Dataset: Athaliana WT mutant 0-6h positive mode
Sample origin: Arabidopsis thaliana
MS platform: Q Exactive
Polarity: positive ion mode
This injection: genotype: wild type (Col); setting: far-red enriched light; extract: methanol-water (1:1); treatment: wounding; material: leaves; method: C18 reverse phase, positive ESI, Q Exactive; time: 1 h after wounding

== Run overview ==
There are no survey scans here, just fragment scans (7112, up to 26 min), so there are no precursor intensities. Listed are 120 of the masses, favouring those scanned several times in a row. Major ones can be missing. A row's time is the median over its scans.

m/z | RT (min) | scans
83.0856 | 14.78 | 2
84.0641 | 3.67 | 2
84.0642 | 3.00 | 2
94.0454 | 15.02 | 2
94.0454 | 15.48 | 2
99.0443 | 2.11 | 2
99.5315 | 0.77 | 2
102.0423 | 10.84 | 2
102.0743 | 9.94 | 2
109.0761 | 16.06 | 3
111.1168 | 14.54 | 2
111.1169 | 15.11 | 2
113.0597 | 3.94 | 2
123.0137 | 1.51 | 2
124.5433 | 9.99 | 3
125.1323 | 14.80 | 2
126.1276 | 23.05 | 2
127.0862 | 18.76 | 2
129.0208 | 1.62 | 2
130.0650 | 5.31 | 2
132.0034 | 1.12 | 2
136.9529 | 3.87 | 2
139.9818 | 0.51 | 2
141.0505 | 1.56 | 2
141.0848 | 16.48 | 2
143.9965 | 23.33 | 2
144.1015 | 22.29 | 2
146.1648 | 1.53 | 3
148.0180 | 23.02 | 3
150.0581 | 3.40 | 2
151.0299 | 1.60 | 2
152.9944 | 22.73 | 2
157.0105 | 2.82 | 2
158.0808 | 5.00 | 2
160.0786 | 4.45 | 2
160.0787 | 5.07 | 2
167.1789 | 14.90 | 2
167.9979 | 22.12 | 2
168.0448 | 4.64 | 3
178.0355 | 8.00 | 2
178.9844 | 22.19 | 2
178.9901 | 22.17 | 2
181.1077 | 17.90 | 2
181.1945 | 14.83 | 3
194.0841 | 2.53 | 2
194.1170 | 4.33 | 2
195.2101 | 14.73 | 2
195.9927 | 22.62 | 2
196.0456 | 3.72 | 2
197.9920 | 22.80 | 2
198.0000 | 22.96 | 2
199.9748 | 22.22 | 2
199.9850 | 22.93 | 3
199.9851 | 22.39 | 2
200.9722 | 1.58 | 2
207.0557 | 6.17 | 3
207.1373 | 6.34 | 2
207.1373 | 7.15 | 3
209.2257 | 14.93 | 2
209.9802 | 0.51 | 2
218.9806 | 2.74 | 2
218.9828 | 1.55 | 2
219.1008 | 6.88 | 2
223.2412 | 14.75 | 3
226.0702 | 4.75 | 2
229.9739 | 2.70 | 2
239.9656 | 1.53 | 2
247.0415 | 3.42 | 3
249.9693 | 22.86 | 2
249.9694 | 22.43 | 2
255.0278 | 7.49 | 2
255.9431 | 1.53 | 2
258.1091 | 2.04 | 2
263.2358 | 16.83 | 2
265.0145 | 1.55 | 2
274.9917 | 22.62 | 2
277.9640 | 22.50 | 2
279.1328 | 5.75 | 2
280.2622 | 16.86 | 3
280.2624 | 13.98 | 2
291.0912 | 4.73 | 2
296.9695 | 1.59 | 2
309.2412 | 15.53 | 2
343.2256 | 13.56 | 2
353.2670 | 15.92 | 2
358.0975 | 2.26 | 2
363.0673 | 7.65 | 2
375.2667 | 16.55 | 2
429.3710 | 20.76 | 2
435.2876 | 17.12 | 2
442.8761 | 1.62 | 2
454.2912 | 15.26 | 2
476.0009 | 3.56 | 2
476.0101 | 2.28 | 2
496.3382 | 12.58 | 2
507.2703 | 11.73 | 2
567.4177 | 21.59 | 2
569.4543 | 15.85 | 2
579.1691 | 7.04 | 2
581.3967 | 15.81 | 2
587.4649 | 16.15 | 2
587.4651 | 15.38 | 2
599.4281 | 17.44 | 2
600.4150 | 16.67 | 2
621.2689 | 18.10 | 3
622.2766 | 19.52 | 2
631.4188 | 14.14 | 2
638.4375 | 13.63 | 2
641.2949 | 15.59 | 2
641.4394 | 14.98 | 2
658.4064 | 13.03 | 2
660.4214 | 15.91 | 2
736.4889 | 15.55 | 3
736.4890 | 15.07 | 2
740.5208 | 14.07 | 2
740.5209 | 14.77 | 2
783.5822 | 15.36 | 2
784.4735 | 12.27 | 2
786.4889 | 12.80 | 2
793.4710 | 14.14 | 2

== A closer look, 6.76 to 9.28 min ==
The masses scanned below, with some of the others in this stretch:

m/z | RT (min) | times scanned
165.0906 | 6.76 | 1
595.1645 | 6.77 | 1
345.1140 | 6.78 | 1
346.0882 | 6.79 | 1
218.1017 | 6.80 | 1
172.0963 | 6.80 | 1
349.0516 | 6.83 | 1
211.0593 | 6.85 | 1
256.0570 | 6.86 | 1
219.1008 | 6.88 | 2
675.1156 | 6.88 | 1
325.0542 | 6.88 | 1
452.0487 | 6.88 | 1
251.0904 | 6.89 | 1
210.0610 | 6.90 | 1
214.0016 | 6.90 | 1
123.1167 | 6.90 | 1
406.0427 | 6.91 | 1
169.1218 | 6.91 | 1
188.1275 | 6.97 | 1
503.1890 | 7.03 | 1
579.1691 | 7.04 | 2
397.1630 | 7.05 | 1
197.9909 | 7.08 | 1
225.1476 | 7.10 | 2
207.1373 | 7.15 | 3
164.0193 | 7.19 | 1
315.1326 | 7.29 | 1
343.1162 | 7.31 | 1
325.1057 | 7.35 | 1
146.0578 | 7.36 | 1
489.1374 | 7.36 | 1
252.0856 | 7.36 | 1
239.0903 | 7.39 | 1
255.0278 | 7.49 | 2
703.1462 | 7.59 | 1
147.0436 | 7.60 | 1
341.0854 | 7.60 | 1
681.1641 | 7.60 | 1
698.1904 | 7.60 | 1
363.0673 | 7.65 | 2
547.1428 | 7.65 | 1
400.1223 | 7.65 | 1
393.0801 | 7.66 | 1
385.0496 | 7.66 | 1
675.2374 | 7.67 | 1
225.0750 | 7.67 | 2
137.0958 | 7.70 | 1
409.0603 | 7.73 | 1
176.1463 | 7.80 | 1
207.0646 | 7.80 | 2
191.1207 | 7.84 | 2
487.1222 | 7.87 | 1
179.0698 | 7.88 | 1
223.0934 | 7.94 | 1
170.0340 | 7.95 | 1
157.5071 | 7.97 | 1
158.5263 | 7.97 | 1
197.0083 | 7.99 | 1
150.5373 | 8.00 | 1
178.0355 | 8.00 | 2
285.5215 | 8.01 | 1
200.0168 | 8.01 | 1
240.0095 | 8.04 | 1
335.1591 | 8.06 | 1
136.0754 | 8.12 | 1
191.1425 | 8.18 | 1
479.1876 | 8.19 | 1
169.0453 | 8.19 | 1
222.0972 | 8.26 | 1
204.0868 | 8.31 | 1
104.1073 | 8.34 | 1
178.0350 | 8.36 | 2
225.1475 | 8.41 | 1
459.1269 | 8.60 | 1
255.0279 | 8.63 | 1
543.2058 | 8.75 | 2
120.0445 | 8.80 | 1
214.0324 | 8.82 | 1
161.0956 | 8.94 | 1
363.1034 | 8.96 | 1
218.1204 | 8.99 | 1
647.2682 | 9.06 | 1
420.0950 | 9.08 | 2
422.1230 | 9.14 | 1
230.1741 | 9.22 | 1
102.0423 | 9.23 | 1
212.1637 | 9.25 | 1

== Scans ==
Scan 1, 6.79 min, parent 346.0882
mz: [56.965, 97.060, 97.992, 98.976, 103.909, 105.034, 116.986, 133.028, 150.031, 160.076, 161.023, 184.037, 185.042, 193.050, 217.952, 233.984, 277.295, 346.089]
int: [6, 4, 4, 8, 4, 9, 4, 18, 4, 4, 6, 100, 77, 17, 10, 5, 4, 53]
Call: Likely formula C15H17NO7 ([M+Na]+, ion C15H17NNaO7+).
Fragment ions: 346.089 C15H17NNaO7+ (precursor) | 193.050 C10H9O4+ | 185.042 C6H10NaO5+ | 184.037 C9H7NNaO2+ | 161.023 C9H5O3+ | 160.076 C10H10NO+ | 133.028 C8H5O2+ | 105.034 C7H5O+

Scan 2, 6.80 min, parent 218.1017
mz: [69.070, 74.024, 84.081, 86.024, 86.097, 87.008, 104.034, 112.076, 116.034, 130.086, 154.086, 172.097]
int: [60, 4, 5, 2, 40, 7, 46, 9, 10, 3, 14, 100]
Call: Likely formula C9H15NO5 ([M+H]+, ion C9H16NO5+).
Candidates for C9H15NO5 [M+H]+, with the chance of each: 0.19 2-[(2-carboxyacetyl)amino]-3-methylpentanoic acid, CCC(C)C(NC(=O)CC(=O)O)C(=O)O (in silico) | 0.81 none of these
Fragment ions: 172.097 C8H14NO3+ loss of CH2O2 | 154.086 C8H12NO2+ loss of CH2O2 + H2O | 116.034 C4H6NO3+ | 112.076 C6H10NO+ | 104.034 C3H6NO3+ | 87.008 C3H3O3+ | 86.097 C5H12N+ | 84.081 C5H10N+ | 69.070 C5H9+

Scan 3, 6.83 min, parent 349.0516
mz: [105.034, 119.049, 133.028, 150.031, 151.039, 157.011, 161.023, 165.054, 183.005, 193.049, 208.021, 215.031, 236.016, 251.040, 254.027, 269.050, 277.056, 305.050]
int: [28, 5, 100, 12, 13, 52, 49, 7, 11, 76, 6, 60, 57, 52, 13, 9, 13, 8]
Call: [M+Na]+ of C14H14O9; a weak lead is COc1cc(C=CC(=O)OC(CC(=O)O)C(=O)O)cc(O)c1O or something close to it.
Candidates for C14H14O9 [M+Na]+, with the chance of each: 0.26 COc1cc(C=CC(=O)OC(CC(=O)O)C(=O)O)cc(O)c1O | 0.74 none of these
Fragment ions: 277.056 C10H13O9+ loss of C4HNa | 251.040 C8H11O9+ loss of C6H3Na | 236.016 C7H8O9+• | 215.031 C10H8NaO4+ | 193.049 C10H9O4+ | 165.054 C9H9O3+ | 161.023 C9H5O3+ | 157.011 C4H6NaO5+ | 151.039 C8H7O3+ | 150.031 C8H6O3+• | 133.028 C8H5O2+ | 119.049 C8H7O+ | 105.034 C7H5O+

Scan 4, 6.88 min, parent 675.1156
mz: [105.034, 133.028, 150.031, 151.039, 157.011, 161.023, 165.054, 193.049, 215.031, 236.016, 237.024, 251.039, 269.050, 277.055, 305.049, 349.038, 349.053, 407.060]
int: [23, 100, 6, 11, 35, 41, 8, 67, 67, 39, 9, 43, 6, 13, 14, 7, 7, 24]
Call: Appears at about the same time as scan 3, and together they fit one molecule, C14H14O9, as [M+Na]+ there and [2M+Na]+ here. [2M+Na]+ of C14H14O9; a weak lead is COc1cc(C=CC(=O)OC(CC(=O)O)C(=O)O)cc(O)c1O or something close to it. Likely class: Cinnamic acids and derivatives. Another ion of the same compound would help confirm this.
Fragment ions: 349.053 C14H14NaO9+ | 349.038 C10H14NaO12+ | 305.049 C9H14NaO10+ | 269.050 C6H14NaO10+ | 251.039 C8H11O9+ | 237.024 C7H9O9+ | 236.016 C7H8O9+• | 215.031 C10H8NaO4+ | 193.049 C10H9O4+ | 165.054 C9H9O3+ | 161.023 C9H5O3+ | 157.011 C4H6NaO5+ | 151.039 C8H7O3+ | 133.028 C8H5O2+ | 105.034 C7H5O+

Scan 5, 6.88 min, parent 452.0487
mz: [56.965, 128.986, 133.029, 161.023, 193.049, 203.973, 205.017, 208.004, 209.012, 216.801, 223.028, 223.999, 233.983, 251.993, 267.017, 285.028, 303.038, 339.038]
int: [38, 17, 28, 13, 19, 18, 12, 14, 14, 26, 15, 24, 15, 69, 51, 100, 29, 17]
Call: Probably not a sample metabolite as such: calcium adduct ion, CaC17H18NO11+.

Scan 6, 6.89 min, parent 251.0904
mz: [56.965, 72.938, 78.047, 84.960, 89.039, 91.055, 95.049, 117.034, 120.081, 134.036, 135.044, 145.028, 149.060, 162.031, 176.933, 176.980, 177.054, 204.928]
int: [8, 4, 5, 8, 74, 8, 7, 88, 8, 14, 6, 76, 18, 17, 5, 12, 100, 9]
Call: Likely formula C13H14O5 ([M+H]+, ion C13H15O5+).
Candidates for C13H14O5 [M+H]+, with the chance of each: 0.06 COC(=O)C=Cc1ccc(OC(C)=O)c(OC)c1 | 0.04 2-oxopropyl 3-(4-hydroxy-3-methoxyphenyl)prop-2-enoate, COc1cc(C=CC(=O)OCC(C)=O)ccc1O | 0.04 COc1cc(C=CC(=O)OCC2CO2)ccc1O | 0.86 none of these
Fragment ions: 177.054 C10H9O3+ loss of C3H6O2 | 162.031 C9H6O3+• | 149.060 C9H9O2+ | 145.028 C9H5O2+ | 135.044 C8H7O2+ | 134.036 C8H6O2+• | 117.034 C8H5O+ | 95.049 C6H7O+ | 91.055 C7H7+ | 89.039 C7H5+

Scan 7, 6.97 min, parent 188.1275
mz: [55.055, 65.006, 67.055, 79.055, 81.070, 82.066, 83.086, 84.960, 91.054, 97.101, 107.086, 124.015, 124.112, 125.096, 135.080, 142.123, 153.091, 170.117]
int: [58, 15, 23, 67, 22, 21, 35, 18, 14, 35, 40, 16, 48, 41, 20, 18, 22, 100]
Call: Likely formula C9H17NO3 ([M+H]+, ion C9H18NO3+).
Candidates for C9H17NO3 [M+H]+, with the chance of each: 0.32 9-amino-9-oxononanoic acid, NC(=O)CCCCCCCC(=O)O | 0.68 none of these
Fragment ions: 170.117 C9H16NO2+ loss of H2O | 153.091 C9H13O2+ loss of H2O + NH3 | 142.123 C8H16NO+ loss of CH2O2 | 135.080 C9H11O+ loss of 2 H2O + NH3 | 125.096 C8H13O+ loss of CH5NO2 | 124.112 C8H14N+ loss of CH2O2 + H2O | 107.086 C8H11+ | 97.101 C7H13+ loss of C2H5NO3 | 91.054 C7H7+ | 83.086 C6H11+ | 82.066 C5H8N+ | 81.070 C6H9+ | 79.055 C6H7+ | 67.055 C5H7+ | 55.055 C4H7+

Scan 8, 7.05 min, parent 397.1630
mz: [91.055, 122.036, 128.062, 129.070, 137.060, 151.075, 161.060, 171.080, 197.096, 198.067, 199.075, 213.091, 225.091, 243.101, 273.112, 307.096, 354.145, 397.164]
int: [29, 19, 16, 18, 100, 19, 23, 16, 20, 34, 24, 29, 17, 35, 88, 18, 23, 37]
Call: Ion formula C23H25O6+; adduct and structure open.
Fragment ions: 397.164 C23H25O6+ (precursor) | 307.096 C19H15O4+ loss of C4H10O2 | 273.112 C16H17O4+ | 225.091 C15H13O2+ | 213.091 C14H13O2+ | 198.067 C13H10O2+• | 197.096 C14H13O+ | 171.080 C12H11O+ | 161.060 C10H9O2+ | 151.075 C9H11O2+ | 137.060 C8H9O2+ | 129.070 C10H9+ | 128.062 C10H8+• | 122.036 C7H6O2+• | 91.055 C7H7+

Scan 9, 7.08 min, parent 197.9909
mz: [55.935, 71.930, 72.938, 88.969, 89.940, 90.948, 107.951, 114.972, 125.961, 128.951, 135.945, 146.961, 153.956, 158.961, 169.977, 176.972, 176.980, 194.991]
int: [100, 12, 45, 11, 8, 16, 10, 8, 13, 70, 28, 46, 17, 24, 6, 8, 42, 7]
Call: Likely inorganic or metal-containing ion.

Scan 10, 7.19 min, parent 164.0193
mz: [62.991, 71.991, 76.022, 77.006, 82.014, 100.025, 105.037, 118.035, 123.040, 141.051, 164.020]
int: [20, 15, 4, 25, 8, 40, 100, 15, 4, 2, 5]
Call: Likely formula C5H9NOS2 ([M+H]+, ion C5H10NOS2+). Likely class: Sulfoxides.
Candidates for C5H9NOS2 [M+H]+, with the chance of each: 0.61 Iberin, C[S+]([O-])CCCN=C=S | 0.39 none of these
Fragment ions: 164.020 C5H10NOS2+ (precursor) | 105.037 C4H9OS+ loss of CHNS | 77.006 C2H5OS+ loss of C3H5NS | 76.022 C2H6NS+ loss of C3H4OS | 71.991 C2H2NS+ loss of C3H8OS | 62.991 CH3OS+

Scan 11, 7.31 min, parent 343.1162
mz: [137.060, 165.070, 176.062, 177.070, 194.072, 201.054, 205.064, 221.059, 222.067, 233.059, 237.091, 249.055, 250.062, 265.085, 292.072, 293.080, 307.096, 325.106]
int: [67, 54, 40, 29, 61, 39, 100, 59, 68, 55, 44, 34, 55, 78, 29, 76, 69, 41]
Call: Likely formula C19H18O6 ([M+H]+, ion C19H19O6+).
Candidates for C19H18O6 [M+H]+, with the chance of each: 0.06 Decarboxylated 8,5'-diferulic acid, COc1cc(C=Cc2cc(C=CC(=O)O)cc(OC)c2O)ccc1O | 0.06 COc1cc(C=Cc2cc(O)c(OC)cc2C=CC(=O)O)ccc1O | 0.88 none of these
Fragment ions: 307.096 C19H15O4+ loss of 2 H2O | 249.055 C16H9O3+ | 237.091 C16H13O2+ | 233.059 C16H9O2+ | 222.067 C15H10O2+• | 221.059 C15H9O2+ | 205.064 C15H9O+ | 201.054 C12H9O3+ | 194.072 C14H10O+• | 177.070 C14H9+ | 176.062 C14H8+• | 165.070 C13H9+ | 137.060 C8H9O2+

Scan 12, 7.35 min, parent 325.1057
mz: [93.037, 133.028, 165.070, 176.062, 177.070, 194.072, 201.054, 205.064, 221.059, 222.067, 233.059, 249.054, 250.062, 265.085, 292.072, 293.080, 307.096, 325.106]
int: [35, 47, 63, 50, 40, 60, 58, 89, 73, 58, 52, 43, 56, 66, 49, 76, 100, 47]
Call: Comes out with scan 11, and the two masses fit one molecule, C19H18O6, as [M+H]+ there and [M+H-H2O]+ here. So this ion is probably C19H17O5+.
Fragment ions: 325.106 C19H17O5+ (precursor) | 307.096 C19H15O4+ loss of H2O | 293.080 C18H13O4+ loss of CH4O | 292.072 C18H12O4+• | 265.085 C17H13O3+ loss of C2H4O2 | 250.062 C16H10O3+• | 249.054 C16H9O3+ loss of C3H8O2 | 233.059 C16H9O2+ loss of C3H8O3 | 222.067 C15H10O2+• | 221.059 C15H9O2+ | 205.064 C15H9O+ | 201.054 C12H9O3+ | 194.072 C14H10O+• | 177.070 C14H9+ | 176.062 C14H8+• | 165.070 C13H9+

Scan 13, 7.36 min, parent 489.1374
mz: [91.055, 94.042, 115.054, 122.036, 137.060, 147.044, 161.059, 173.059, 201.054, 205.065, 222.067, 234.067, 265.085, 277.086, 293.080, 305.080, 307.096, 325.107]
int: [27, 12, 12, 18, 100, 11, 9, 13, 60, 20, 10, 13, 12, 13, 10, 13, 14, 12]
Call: Likely formula C24H24O11 ([M+H]+, ion C24H25O11+).
Candidates for C24H24O11 [M+H]+, with the chance of each: 0.55 COc1cc(C2Oc3c(OC)cc(C=CC(=O)OC(CC(=O)O)C(=O)O)cc3C2CO)ccc1O | 0.45 none of these
Fragment ions: 325.107 C19H17O5+ | 307.096 C19H15O4+ | 293.080 C18H13O4+ | 277.086 C18H13O3+ | 205.065 C15H9O+ | 201.054 C12H9O3+ | 173.059 C11H9O2+ | 161.059 C10H9O2+ | 147.044 C9H7O2+ | 137.060 C8H9O2+ | 122.036 C7H6O2+• | 115.054 C9H7+ | 94.042 C6H6O+• | 91.055 C7H7+

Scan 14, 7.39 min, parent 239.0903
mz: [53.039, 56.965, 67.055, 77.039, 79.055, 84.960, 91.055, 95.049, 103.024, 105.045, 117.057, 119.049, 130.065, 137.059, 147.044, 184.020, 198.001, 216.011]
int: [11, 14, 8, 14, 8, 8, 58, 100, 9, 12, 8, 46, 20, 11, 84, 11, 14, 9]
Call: Likely formula C12H14O5 ([M+H]+, ion C12H15O5+).
Fragment ions: 147.044 C9H7O2+ loss of C3H8O3 | 137.059 C8H9O2+ | 119.049 C8H7O+ | 95.049 C6H7O+ | 91.055 C7H7+ | 79.055 C6H7+ | 77.039 C6H5+ | 67.055 C5H7+ | 53.039 C4H5+

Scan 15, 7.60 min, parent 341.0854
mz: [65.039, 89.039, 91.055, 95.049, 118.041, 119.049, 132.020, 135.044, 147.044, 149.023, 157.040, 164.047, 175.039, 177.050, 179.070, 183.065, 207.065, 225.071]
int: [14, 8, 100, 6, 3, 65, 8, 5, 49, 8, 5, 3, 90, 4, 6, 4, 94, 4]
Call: [M+H]+ of Sinapoyl malate (C15H16O9); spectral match. COc1cc(C=CC(=O)OC(CC(=O)O)C(=O)O)cc(OC)c1O Stereochemistry is not determined.
Fragment ions: 207.065 C11H11O4+ | 179.070 C10H11O3+ | 175.039 C10H7O3+ | 149.023 C8H5O3+ | 147.044 C9H7O2+ coumaroyl acylium | 135.044 C8H7O2+ | 119.049 C8H7O+ | 91.055 C7H7+ benzyl/tropylium | 89.039 C7H5+ | 65.039 C5H5+

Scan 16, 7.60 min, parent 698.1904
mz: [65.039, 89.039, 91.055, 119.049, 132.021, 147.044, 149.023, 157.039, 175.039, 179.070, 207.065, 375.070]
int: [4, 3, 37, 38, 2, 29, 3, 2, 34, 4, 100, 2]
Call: Comes out with scan 15, and the two masses fit one molecule, C15H16O9, as [M+H]+ there and [2M+NH4]+ here. So this ion is probably C30H36NO18+.
Fragment ions: 207.065 C11H11O4+ | 175.039 C10H7O3+ | 147.044 C9H7O2+ | 119.049 C8H7O+ | 91.055 C7H7+ | 65.039 C5H5+

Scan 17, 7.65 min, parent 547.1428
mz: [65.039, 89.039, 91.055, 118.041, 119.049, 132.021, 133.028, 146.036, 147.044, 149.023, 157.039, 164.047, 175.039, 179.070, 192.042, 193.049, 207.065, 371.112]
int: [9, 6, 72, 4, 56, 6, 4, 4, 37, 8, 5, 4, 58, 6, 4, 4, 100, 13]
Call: Likely formula C26H26O13 ([M+H]+, ion C26H27O13+).
Fragment ions: 371.112 C20H19O7+ | 207.065 C11H11O4+ | 193.049 C10H9O4+ | 179.070 C10H11O3+ | 175.039 C10H7O3+ | 149.023 C8H5O3+ | 147.044 C9H7O2+ | 133.028 C8H5O2+ | 119.049 C8H7O+ | 91.055 C7H7+ | 89.039 C7H5+ | 65.039 C5H5+

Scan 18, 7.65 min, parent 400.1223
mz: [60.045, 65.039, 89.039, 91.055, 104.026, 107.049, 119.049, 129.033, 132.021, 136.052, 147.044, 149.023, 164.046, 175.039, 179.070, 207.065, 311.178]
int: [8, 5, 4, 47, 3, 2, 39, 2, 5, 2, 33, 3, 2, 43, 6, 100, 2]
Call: Ion formula probably C17H22NO10+.
Fragment ions: 207.065 C11H11O4+ | 179.070 C10H11O3+ | 175.039 C10H7O3+ | 147.044 C9H7O2+ | 119.049 C8H7O+ | 91.055 C7H7+ | 65.039 C5H5+ | 60.045 C2H6NO+

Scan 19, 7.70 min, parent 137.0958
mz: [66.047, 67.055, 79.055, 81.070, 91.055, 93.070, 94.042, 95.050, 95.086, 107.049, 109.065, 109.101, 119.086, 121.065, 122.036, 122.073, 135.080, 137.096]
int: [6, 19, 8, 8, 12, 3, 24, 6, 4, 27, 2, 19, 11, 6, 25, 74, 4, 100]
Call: Likely formula C9H12O ([M+H]+, ion C9H13O+).
Candidates for C9H12O [M+H]+, with the chance of each: 0.14 Mesitol, Cc1cc(C)c(O)c(C)c1 | 0.14 2,4,4-trimethylcyclohexa-2,5-dien-1-one, CC1=CC(C)(C)C=CC1=O | 0.06 2,3,6-Trimethylphenol, Cc1ccc(C)c(O)c1C | 0.05 3,4,5-trimethylphenol, Cc1cc(O)cc(C)c1C | 0.04 2,3,5-trimethylphenol, Cc1cc(C)c(C)c(O)c1 | 0.57 none of these
Fragment ions: 137.096 C9H13O+ (precursor) | 122.073 C8H10O+• | 121.065 C8H9O+ loss of CH4 | 119.086 C9H11+ loss of H2O | 109.101 C8H13+ loss of CO | 107.049 C7H7O+ loss of C2H6 | 95.086 C7H11+ loss of C2H2O | 95.050 C6H7O+ loss of C3H6 | 94.042 C6H6O+• | 93.070 C7H9+ loss of C2H4O | 91.055 C7H7+ loss of C2H6O | 81.070 C6H9+ loss of C3H4O | 79.055 C6H7+ loss of C3H6O | 67.055 C5H7+ loss of C4H6O

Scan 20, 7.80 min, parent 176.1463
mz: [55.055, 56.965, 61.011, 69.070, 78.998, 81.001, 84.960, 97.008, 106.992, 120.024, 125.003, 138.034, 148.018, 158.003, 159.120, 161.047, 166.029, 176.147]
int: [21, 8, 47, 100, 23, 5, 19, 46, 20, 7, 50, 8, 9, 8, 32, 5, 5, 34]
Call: Ion formula C9H22NS+; adduct and structure open.
Fragment ions: 176.147 C9H22NS+ (precursor) | 159.120 C9H19S+ loss of NH3 | 69.070 C5H9+ | 61.011 C2H5S+ | 55.055 C4H7+

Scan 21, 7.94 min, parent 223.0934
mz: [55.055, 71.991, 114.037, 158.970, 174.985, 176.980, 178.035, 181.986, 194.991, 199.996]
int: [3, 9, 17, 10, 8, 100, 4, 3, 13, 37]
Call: Ion formula probably C10H16NaO4+. This spectrum alone may not be enough to confirm it. Some main peaks are unassigned, so the spectrum may be mixed.

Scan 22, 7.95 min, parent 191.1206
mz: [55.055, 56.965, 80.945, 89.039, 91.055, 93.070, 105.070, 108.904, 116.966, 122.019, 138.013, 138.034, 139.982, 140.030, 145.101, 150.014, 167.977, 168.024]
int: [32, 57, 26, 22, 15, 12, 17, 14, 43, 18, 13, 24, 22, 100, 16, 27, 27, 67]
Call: Ion formula probably C8H19N2OS+. Another ion of the same compound would help confirm this. Some main peaks are unassigned, so the spectrum may be mixed.

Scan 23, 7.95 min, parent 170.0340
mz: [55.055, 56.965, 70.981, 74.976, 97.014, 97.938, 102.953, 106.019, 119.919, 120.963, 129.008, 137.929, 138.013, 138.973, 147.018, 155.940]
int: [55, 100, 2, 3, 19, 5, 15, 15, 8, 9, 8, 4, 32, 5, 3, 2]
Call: Losses from the precursor: CH2O2 + H2O to 106.019.

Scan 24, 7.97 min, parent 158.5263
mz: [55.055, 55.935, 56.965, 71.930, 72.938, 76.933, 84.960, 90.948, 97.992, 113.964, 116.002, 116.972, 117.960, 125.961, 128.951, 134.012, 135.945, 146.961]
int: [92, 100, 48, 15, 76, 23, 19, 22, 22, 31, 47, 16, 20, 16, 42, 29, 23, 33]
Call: Likely inorganic or metal-containing ion.

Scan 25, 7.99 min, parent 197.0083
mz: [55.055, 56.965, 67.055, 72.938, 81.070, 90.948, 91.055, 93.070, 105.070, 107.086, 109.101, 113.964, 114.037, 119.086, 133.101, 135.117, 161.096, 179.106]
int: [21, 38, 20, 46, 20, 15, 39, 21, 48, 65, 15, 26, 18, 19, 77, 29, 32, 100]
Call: Unassigned.

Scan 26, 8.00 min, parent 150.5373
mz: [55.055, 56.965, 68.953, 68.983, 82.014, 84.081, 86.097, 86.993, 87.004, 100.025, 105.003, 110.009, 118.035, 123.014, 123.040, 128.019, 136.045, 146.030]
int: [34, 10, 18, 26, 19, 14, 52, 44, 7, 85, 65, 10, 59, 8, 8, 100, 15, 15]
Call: No annotation.

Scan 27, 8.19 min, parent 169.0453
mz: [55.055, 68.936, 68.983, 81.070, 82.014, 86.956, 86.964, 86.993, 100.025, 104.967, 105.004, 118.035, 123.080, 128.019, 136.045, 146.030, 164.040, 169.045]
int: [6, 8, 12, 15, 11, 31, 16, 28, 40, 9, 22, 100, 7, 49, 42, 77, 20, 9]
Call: Probably not a sample metabolite as such: magnesium adduct ion, MgC5H9N2O3+. A better scan would help confirm this.

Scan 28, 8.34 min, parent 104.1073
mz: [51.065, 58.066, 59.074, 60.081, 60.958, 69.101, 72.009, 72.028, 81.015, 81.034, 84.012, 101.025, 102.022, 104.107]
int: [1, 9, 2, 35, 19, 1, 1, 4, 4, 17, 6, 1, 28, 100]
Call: Ion formula probably C5H14NO+. This spectrum alone may not be enough to confirm it.

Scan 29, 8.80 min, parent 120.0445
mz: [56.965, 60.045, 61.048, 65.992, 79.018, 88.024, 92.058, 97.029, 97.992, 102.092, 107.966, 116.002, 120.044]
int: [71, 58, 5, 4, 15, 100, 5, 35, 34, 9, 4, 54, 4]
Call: Ion formula probably C7H6NO+. May be an in-source fragment. Some main peaks are unassigned, so the spectrum may be mixed.

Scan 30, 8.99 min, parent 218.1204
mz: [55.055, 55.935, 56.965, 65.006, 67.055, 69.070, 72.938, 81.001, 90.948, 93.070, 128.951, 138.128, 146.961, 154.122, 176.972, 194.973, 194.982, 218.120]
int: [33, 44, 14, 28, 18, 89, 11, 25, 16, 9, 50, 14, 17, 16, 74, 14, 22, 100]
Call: Ion formula probably C10H20NO2S+. This spectrum alone may not be enough to confirm it.

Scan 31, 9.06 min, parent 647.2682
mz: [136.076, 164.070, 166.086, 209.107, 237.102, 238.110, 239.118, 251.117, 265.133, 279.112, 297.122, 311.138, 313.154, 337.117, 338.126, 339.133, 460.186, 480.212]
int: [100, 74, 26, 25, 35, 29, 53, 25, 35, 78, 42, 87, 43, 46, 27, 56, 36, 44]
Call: Likely formula C34H38N4O9 ([M+H]+, ion C34H39N4O9+).
Fragment ions: 339.133 C19H19N2O4+ | 338.126 C16H20NO7+ | 337.117 C16H19NO7+• | 313.154 C18H21N2O3+ | 311.138 C15H21NO6+• | 297.122 C14H19NO6+• | 279.112 C17H15N2O2+ | 265.133 C14H19NO4+• | 239.118 C15H15N2O+ | 238.110 C15H14N2O+• | 237.102 C15H13N2O+ | 209.107 C14H13N2+ | 166.086 C9H12NO2+ | 164.070 C9H10NO2+ | 136.076 C8H10NO+

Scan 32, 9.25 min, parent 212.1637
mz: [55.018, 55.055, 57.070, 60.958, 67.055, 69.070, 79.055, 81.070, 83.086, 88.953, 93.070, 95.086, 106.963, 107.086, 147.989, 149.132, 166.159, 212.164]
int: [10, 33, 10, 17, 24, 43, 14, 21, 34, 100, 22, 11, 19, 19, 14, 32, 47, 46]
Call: Ion formula C12H22NO2+; adduct and structure open.
Fragment ions: 212.164 C12H22NO2+ (precursor) | 166.159 C11H20N+ loss of CH2O2 | 149.132 C11H17+ loss of CH5NO2 | 107.086 C8H11+ | 95.086 C7H11+ | 93.070 C7H9+ | 83.086 C6H11+ | 81.070 C6H9+ | 79.055 C6H7+ | 69.070 C5H9+ | 67.055 C5H7+ | 57.070 C4H9+ | 55.055 C4H7+ | 55.018 C3H3O+

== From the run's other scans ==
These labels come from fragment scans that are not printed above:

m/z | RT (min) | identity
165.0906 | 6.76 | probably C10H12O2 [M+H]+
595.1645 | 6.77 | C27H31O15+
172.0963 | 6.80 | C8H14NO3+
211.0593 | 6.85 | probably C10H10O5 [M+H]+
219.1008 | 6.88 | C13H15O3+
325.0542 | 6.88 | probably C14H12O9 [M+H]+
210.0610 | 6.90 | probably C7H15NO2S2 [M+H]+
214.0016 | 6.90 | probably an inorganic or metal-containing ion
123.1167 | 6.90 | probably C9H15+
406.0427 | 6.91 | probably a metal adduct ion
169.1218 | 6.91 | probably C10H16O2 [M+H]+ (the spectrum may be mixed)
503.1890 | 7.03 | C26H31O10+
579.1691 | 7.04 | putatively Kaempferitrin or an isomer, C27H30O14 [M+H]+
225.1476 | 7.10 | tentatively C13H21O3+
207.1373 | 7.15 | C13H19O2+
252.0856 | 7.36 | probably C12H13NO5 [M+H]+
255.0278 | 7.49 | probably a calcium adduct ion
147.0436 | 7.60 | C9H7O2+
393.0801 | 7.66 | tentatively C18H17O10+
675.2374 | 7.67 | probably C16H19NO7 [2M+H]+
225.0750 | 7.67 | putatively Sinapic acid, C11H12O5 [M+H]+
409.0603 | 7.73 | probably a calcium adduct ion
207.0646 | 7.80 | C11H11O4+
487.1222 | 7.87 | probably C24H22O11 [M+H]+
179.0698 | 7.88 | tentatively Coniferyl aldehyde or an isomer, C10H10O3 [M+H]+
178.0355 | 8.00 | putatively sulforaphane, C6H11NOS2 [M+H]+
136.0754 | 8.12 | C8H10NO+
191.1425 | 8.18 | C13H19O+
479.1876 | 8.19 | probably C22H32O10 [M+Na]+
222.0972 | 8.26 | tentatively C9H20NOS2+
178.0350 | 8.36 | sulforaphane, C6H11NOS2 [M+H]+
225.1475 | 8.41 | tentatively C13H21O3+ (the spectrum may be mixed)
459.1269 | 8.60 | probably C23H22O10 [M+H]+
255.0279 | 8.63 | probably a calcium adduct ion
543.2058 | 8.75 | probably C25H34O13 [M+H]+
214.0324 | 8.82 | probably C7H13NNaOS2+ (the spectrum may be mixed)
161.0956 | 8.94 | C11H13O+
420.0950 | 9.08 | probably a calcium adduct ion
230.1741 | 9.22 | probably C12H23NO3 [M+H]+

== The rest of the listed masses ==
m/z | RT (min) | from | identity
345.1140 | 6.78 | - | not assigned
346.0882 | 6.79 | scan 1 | probably C15H17NO7 [M+Na]+
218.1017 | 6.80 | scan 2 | probably C9H15NO5 [M+H]+
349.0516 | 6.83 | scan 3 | tentatively COc1cc(C=CC(=O)OC(CC(=O)O)C(=O)O)cc(O)c1O or an isomer, C14H14O9 [M+Na]+
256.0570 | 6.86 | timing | probably [M+K]+ of the molecule that gives 218.1017 (C9H15NO5)
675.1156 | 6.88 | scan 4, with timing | probably [2M+Na]+ of the molecule that gives 349.0516 (tentatively COc1cc(C=CC(=O)OC(CC(=O)O)C(=O)O)cc(O)c1O or an isomer)
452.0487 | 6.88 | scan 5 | probably a calcium adduct ion
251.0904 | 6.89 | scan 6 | probably C13H14O5 [M+H]+
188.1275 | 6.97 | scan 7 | probably C9H17NO3 [M+H]+
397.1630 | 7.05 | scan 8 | C23H25O6+
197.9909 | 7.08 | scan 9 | probably an inorganic or metal-containing ion
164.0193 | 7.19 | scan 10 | probably C5H9NOS2 [M+H]+
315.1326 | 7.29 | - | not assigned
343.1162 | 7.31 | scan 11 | probably C19H18O6 [M+H]+
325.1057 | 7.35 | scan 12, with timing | probably [M+H-H2O]+ of the molecule that gives 343.1162 (C19H18O6)
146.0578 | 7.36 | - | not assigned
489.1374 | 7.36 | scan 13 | probably C24H24O11 [M+H]+
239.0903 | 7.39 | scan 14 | probably C12H14O5 [M+H]+
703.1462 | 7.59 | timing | probably [2M+Na]+ of the molecule that gives 341.0854 (putatively Sinapoyl malate)
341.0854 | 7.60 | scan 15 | putatively Sinapoyl malate, C15H16O9 [M+H]+
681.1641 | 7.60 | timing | probably [2M+H]+ of the molecule that gives 341.0854 (putatively Sinapoyl malate)
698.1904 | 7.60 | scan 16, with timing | probably [2M+NH4]+ of the molecule that gives 341.0854 (putatively Sinapoyl malate)
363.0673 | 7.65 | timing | probably [M+Na]+ of the molecule that gives 341.0854 (putatively Sinapoyl malate)
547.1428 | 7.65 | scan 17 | probably C26H26O13 [M+H]+
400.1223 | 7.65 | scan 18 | tentatively C17H22NO10+
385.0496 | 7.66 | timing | probably [M+2Na-H]+ of the molecule that gives 341.0854 (putatively Sinapoyl malate)
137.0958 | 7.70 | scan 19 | probably C9H12O [M+H]+
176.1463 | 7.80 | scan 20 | C9H22NS+
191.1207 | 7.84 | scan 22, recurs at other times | tentatively C8H19N2OS+ (the spectrum may be mixed) (perhaps background, or a peak's tail)
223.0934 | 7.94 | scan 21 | tentatively C10H16NaO4+ (the spectrum may be mixed)
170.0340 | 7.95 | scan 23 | not assigned
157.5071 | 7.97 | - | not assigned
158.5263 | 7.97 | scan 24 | probably an inorganic or metal-containing ion
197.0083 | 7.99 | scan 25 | not assigned
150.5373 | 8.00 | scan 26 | not assigned
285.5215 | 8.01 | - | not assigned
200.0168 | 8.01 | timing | probably [M+Na]+ of the molecule that gives 178.0355 (putatively sulforaphane)
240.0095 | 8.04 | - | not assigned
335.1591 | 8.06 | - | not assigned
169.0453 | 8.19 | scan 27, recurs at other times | probably a magnesium adduct ion (perhaps background, or a peak's tail)
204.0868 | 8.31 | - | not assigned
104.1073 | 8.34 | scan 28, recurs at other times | tentatively C5H14NO+ (perhaps background, or a peak's tail)
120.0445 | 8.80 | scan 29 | tentatively C7H6NO+ (the spectrum may be mixed)
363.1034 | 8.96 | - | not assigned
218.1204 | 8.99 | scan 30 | tentatively C10H20NO2S+
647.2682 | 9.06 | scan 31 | probably C34H38N4O9 [M+H]+
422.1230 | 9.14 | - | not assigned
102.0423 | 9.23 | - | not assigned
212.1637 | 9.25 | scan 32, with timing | probably [M+H-H2O]+ of the molecule that gives 230.1741 (C12H23NO3)

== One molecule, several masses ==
- At 6.80 min, 2 masses probably come from one molecule, C9H15NO5: 218.1017 [M+H]+ and 256.0570 [M+K]+.
- At 6.83 min, 2 masses probably come from one molecule, tentatively COc1cc(C=CC(=O)OC(CC(=O)O)C(=O)O)cc(O)c1O or an isomer (C14H14O9): 349.0516 [M+Na]+ and 675.1156 [2M+Na]+.
- At 7.31 min, 2 masses probably come from one molecule, C19H18O6: 343.1162 [M+H]+ and 325.1057 [M+H-H2O]+.
- At 7.60 min, 6 masses probably come from one molecule, putatively Sinapoyl malate (C15H16O9): 341.0854 [M+H]+, 363.0673 [M+Na]+, 385.0496 [M+2Na-H]+, 681.1641 [2M+H]+, 703.1462 [2M+Na]+ and 698.1904 [2M+NH4]+.
- At 8.00 min, 2 masses probably come from one molecule, putatively sulforaphane (C6H11NOS2): 178.0355 [M+H]+ and 200.0168 [M+Na]+.
- At 9.22 min, 2 masses probably come from one molecule, C12H23NO3: 230.1741 [M+H]+ and 212.1637 [M+H-H2O]+.